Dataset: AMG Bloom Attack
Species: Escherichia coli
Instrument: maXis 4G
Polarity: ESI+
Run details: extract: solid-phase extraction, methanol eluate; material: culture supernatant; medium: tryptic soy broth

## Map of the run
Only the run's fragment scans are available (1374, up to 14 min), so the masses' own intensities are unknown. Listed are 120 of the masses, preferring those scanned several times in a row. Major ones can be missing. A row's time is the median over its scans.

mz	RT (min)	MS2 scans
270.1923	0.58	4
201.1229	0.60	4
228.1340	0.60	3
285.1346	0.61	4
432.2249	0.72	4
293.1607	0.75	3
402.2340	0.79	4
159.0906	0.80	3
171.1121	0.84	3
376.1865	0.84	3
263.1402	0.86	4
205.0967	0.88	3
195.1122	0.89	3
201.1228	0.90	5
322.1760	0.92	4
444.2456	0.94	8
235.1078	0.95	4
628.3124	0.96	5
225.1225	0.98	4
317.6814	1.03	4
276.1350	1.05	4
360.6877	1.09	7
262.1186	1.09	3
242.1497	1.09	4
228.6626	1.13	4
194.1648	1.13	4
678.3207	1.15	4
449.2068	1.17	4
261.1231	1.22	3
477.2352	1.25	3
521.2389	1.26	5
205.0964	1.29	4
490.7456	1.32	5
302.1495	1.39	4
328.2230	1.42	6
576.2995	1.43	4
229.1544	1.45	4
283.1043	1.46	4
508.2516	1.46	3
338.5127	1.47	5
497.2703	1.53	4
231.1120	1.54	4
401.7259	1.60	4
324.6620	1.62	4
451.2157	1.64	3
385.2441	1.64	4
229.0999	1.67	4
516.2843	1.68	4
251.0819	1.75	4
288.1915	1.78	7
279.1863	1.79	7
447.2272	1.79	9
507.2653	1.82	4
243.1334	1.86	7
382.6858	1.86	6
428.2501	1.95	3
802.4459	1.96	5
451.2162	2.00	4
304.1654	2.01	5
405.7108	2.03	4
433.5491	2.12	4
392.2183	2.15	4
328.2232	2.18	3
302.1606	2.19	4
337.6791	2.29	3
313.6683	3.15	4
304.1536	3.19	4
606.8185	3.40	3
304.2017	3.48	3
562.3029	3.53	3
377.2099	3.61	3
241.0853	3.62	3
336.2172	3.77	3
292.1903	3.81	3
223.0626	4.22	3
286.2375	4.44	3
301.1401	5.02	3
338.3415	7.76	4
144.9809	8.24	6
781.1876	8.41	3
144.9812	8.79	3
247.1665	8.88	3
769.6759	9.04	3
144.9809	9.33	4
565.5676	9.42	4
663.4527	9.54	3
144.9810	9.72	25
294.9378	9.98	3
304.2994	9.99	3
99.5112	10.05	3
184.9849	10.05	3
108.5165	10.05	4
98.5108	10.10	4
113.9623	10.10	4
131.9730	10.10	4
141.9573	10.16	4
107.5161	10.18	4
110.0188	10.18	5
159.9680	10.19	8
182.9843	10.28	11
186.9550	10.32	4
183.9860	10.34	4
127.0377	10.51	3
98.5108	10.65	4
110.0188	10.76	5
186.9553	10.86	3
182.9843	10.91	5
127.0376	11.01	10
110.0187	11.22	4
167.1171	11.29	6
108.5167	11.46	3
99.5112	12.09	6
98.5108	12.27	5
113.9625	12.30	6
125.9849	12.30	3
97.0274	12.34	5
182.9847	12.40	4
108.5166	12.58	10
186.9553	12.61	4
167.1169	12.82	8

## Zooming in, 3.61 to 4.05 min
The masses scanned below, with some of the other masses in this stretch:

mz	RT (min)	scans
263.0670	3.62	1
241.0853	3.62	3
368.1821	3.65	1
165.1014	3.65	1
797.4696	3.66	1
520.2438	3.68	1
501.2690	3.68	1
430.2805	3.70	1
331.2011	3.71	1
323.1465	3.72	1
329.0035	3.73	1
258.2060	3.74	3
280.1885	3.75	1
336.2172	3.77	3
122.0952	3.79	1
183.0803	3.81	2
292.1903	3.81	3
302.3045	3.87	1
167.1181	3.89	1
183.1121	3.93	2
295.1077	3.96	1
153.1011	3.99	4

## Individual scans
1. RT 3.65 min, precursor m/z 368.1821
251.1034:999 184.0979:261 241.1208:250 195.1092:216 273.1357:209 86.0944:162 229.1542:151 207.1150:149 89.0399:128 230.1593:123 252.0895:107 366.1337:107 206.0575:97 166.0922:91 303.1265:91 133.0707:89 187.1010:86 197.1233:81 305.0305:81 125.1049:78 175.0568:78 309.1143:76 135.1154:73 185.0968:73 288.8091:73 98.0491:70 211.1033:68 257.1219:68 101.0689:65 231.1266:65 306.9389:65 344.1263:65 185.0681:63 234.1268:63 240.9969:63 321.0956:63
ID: By mass alone: 101.0689 C4H9N2O+, 86.0944 C5H12N+. Commonly read as 86.0944 (leucine or isoleucine immonium), though other structures fit. Formula: undetermined. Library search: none.

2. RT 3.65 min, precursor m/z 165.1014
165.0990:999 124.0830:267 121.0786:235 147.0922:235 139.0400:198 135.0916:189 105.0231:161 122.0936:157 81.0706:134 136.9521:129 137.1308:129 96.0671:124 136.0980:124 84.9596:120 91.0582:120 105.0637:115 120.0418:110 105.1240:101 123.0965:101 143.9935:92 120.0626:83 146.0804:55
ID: Losses from the precursor: HNCO to 122.0936, C2H7N to 120.0418. By mass alone: 81.0706 C6H9+. Formula: undetermined. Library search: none.

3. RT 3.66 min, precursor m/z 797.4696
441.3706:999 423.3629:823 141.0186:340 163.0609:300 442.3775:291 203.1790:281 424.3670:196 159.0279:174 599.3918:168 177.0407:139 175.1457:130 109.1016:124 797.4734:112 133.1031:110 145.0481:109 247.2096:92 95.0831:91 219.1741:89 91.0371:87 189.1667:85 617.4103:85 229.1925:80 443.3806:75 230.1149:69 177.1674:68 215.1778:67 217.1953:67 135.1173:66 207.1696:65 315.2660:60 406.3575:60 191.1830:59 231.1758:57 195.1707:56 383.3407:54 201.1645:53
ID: [M+H]+ of C42H68O14; a weak lead is Soyasaponin III, CC1(C)CC(O)C2(C)CCC3(C)C(=CCC4C5(C)CCC(OC6OC(C(=O)O)C(O)C(O)C6OC6OC(CO)C(O)C(O)C6O)C(C)(CO)C5CCC43C)C2C1 or something close to it. Likely class: Prenol lipids.
Fragment ions: 91.0371: C3H7O3+; 109.1016: C8H13+; 135.1173: C10H15+; 141.0186: C6H5O4+; 145.0481: C6H9O4+; 159.0279: C6H7O5+; 175.1457: C13H19+; 203.1790: C15H23+; 215.1778: C16H23+; 217.1953: C16H25+; 219.1741: C15H23O+; 229.1925: C17H25+; 315.2660: C22H35O+; 423.3629: C30H47O+; 441.3706: C30H49O2+

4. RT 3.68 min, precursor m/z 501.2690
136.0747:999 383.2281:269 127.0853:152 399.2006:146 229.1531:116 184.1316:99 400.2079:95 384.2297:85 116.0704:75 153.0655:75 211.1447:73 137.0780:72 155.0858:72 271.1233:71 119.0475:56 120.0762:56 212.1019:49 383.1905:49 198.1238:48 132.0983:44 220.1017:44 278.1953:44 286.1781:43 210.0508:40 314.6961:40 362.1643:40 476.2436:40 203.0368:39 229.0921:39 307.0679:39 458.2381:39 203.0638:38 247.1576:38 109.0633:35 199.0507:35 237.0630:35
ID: Best ion formula, uncertain: C21H37N6O8+. This spectrum alone may not be enough to confirm it.
Fragment ions: 116.0704: C5H10NO2+; 119.0475: C8H7O+; 120.0762: C3H10N3O2+; 127.0853: C6H11N2O+; 136.0747: C8H10NO+; 153.0655: C7H9N2O2+; 155.0858: C12H11+; 184.1316: C10H18NO2+; 212.1019: C9H14N3O3+; 220.1017: C6H14N5O4+; 229.1531: C11H21N2O3+; 286.1781: C18H24NO2+; 362.1643: C13H24N5O7+; 383.1905: C17H27N4O6+; 383.2281: C18H31N4O5+; 400.2079: C18H30N3O7+

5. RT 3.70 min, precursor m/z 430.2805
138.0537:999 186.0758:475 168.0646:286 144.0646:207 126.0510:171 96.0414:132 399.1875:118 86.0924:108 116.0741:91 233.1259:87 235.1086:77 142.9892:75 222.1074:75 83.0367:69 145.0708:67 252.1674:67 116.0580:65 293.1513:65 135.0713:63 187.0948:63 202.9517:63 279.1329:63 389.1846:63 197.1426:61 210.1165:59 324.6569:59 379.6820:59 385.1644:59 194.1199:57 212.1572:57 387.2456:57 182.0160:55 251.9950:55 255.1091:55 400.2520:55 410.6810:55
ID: Best ion formula, uncertain: C22H40NO7+.
Fragment ions: 138.0537: C7H8NO2+; 144.0646: C6H10NO3+; 168.0646: C8H10NO3+; 186.0758: C8H12NO4+; 187.0948: C9H15O4+; 235.1086: C17H15O+

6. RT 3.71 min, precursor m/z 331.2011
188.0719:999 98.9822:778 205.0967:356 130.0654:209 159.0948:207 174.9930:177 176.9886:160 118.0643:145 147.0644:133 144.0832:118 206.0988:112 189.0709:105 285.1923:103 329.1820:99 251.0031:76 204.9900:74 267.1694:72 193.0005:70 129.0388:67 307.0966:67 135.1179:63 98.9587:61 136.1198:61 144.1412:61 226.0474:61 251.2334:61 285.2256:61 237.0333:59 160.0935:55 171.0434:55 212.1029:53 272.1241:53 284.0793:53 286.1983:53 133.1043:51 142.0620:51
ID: Composition C19H27N2O3+; not identified further. A better scan would help confirm this.

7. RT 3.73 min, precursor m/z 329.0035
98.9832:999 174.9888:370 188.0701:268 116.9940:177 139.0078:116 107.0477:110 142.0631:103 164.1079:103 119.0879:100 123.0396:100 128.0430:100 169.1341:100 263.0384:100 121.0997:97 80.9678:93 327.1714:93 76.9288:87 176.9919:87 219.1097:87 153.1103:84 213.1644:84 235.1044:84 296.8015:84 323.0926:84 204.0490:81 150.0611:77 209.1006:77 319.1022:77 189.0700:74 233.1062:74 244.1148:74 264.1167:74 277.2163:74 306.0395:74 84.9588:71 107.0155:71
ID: [M+K]+ of C10H14N2O4S2; best candidate, uncertain: sultiame, NS(=O)(=O)c1ccc(N2CCCCS2(=O)=O)cc1.
Fragment ions: 98.9832: C2H4KO2+; 107.0155: C3H7O2S+; 107.0477: C7H7O+; 116.9940: C2H6KO3+; 121.0997: C9H13+; 123.0396: C2H7N2O4+; 174.9888: C6H4KN2O2+; 204.0490: C8H14NOS2+; 263.0384: C10H12KN2O4+
Structure candidates for C10H14N2O4S2 [M+K]+, most likely first: sultiame, NS(=O)(=O)c1ccc(N2CCCCS2(=O)=O)cc1, p=0.58; none of these, p=0.42

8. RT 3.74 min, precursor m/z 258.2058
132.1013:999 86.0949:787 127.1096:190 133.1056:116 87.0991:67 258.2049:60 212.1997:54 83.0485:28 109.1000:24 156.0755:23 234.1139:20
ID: C14H28NO3+; most likely C14H27NO3 as [M+H]+. No structure assigned. Likely class: Carboxylic acids and derivatives.
Fragment ions: 86.0949: C5H12N+; 127.1096: C8H15O+; 132.1013: C6H14NO2+; 212.1997: C13H26NO+; 258.2049: C14H28NO3+ precursor
Structure candidates for C14H27NO3 [M+H]+, most likely first: Leu-C8:0, CCCCCCCC(=O)NC(CC(C)C)C(=O)O, p=0.14; 3-methyl-2-(octanoylamino)pentanoic acid, CCCCCCCC(=O)NC(C(=O)O)C(C)CC (in silico), p=0.06; none of these, p=0.80

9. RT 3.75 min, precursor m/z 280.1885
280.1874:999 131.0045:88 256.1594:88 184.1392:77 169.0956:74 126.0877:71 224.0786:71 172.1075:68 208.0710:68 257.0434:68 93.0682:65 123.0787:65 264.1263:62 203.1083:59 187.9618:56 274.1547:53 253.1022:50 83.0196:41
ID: Comes out with scan 8, and the two masses fit one molecule, C14H27NO3, as [M+H]+ there and [M+Na]+ here. That would make the ion C14H27NNaO3+.

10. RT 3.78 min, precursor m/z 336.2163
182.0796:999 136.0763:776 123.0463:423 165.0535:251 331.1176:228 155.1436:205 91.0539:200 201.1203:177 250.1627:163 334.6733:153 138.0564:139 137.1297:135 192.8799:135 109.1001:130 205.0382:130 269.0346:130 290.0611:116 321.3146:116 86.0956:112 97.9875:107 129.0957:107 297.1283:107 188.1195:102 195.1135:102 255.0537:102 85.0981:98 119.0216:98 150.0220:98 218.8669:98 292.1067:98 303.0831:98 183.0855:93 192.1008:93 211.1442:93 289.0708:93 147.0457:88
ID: Likely C10:0 N-Acyl Tyrosine, CCCCCCCCCC(=O)NC(Cc1ccc(O)cc1)C(=O)O or a close isomer (C19H29NO4, [M+H]+). Likely class: Carboxylic acids and derivatives.
Fragment ions: 86.0956: C5H12N+; 91.0539: C7H7+; 97.9875: C3NO3+; 109.1001: C8H13+; 136.0763: C8H10NO+; 165.0535: C9H9O3+; 182.0796: C9H12NO3+; 192.1008: C11H14NO2+
Structure candidates for C19H29NO4 [M+H]+, most likely first: C10:0 N-Acyl Tyrosine, CCCCCCCCCC(=O)NC(Cc1ccc(O)cc1)C(=O)O, p=0.42; none of these, p=0.58

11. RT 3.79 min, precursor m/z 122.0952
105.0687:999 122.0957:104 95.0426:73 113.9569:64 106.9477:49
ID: Best ion formula, uncertain: C8H12N+. A better scan would help confirm this.
Fragment ions: 105.0687: C8H9+; 122.0957: C8H12N+ precursor

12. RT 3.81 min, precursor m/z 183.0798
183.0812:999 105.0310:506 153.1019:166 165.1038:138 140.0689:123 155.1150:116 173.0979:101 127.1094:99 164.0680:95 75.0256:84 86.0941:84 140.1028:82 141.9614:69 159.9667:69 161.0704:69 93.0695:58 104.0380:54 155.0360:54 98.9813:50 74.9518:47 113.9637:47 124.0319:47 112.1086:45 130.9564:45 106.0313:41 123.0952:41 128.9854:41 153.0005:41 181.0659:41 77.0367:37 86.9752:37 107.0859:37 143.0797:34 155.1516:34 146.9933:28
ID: Composition C13H11O+; not identified further. A better scan would help confirm this.

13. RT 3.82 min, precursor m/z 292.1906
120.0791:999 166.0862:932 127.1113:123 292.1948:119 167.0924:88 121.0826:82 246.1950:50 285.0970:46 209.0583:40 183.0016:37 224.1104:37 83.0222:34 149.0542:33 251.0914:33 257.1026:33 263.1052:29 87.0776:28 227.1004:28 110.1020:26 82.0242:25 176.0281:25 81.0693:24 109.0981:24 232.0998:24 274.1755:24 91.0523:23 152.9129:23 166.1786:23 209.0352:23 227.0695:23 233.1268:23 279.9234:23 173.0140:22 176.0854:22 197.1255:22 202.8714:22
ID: [M+H]+ of C17H25NO3; best candidate, uncertain: Phe-C8:0, CCCCCCCC(=O)NC(Cc1ccccc1)C(=O)O.
Fragment ions: 120.0791: C8H10N+; 127.1113: C8H15O+; 166.0862: C9H12NO2+
Structure candidates for C17H25NO3 [M+H]+, most likely first: Phe-C8:0, CCCCCCCC(=O)NC(Cc1ccccc1)C(=O)O, p=0.59; none of these, p=0.41

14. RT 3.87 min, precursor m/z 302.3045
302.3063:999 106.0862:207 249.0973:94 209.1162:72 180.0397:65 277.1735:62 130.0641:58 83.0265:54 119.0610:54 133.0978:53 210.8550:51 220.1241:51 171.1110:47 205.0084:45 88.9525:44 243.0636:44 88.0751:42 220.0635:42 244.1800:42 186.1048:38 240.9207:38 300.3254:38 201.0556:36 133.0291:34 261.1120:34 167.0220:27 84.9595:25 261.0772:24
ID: Best ion formula, uncertain: C18H40NO2+.

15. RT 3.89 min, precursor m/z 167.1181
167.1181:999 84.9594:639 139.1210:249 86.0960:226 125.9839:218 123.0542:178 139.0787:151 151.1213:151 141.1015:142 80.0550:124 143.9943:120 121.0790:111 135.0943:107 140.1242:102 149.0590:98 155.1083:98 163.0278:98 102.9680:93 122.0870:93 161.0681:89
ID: Best ion formula, uncertain: C9H15N2O+. A better scan would help confirm this.

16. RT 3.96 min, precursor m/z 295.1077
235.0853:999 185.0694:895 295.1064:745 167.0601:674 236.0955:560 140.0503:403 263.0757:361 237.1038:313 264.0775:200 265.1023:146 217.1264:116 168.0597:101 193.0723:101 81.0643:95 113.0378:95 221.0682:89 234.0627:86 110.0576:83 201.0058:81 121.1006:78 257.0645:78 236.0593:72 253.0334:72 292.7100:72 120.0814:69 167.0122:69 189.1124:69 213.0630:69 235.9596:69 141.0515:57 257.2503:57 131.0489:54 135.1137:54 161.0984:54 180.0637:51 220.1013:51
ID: Best ion formula, uncertain: C17H15N2O3+.
Fragment ions: 110.0576: C6H8NO+; 113.0378: C9H5+; 120.0814: C8H10N+; 131.0489: C9H7O+; 167.0601: C11H7N2+; 180.0637: C9H10NO3+; 185.0694: C11H9N2O+; 213.0630: C12H9N2O2+; 221.0682: C14H9N2O+; 235.0853: C15H11N2O+; 295.1064: C17H15N2O3+ precursor

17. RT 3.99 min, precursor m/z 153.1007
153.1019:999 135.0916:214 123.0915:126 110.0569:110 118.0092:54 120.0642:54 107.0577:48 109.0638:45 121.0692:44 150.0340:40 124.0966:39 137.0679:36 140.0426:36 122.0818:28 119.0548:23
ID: Composition C8H13N2O+; not identified further. A better scan would help confirm this.

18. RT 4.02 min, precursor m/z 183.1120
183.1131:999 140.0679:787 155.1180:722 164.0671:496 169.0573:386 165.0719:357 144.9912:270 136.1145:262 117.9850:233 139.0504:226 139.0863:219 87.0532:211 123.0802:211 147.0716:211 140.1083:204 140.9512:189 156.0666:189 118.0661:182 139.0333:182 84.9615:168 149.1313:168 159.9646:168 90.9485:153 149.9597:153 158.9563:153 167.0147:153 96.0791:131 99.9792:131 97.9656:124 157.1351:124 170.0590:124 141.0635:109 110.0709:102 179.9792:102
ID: Best ion formula, uncertain: C9H15N2O2+. A better scan would help confirm this.

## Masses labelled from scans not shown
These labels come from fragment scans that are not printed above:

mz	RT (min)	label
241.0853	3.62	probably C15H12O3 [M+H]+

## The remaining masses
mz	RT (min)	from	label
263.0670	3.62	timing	probably [M+Na]+ of the molecule that gives 241.0853 (C15H12O3)
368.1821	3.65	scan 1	unlabelled
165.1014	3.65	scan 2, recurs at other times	unlabelled (perhaps background, or a peak's tail)
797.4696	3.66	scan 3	tentatively Soyasaponin III or an isomer, C42H68O14 [M+H]+
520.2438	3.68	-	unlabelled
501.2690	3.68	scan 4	tentatively C21H37N6O8+
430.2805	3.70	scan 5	tentatively C22H40NO7+
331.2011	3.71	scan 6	probably C19H27N2O3+
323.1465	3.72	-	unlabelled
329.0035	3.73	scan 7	tentatively sultiame, C10H14N2O4S2 [M+K]+
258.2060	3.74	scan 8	probably C14H27NO3 [M+H]+
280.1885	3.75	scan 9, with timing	probably [M+Na]+ of the molecule that gives 258.2060 (C14H27NO3)
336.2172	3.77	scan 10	likely C10:0 N-Acyl Tyrosine or an isomer, C19H29NO4 [M+H]+
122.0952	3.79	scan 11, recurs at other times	tentatively C8H12N+ (perhaps background, or a peak's tail)
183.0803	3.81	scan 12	probably C13H11O+
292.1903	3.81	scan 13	tentatively Phe-C8:0, C17H25NO3 [M+H]+
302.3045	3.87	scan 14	tentatively C18H40NO2+
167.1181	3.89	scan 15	tentatively C9H15N2O+
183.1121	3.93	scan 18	tentatively C9H15N2O2+
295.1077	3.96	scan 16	tentatively C17H15N2O3+
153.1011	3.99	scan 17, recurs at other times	probably C8H13N2O+ (perhaps background, or a peak's tail)

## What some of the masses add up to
- At 3.62 min, 2 masses probably come from one molecule, C15H12O3: 241.0853 [M+H]+ and 263.0670 [M+Na]+.
- At 3.74 min, 2 masses probably come from one molecule, C14H27NO3: 258.2060 [M+H]+ and 280.1885 [M+Na]+.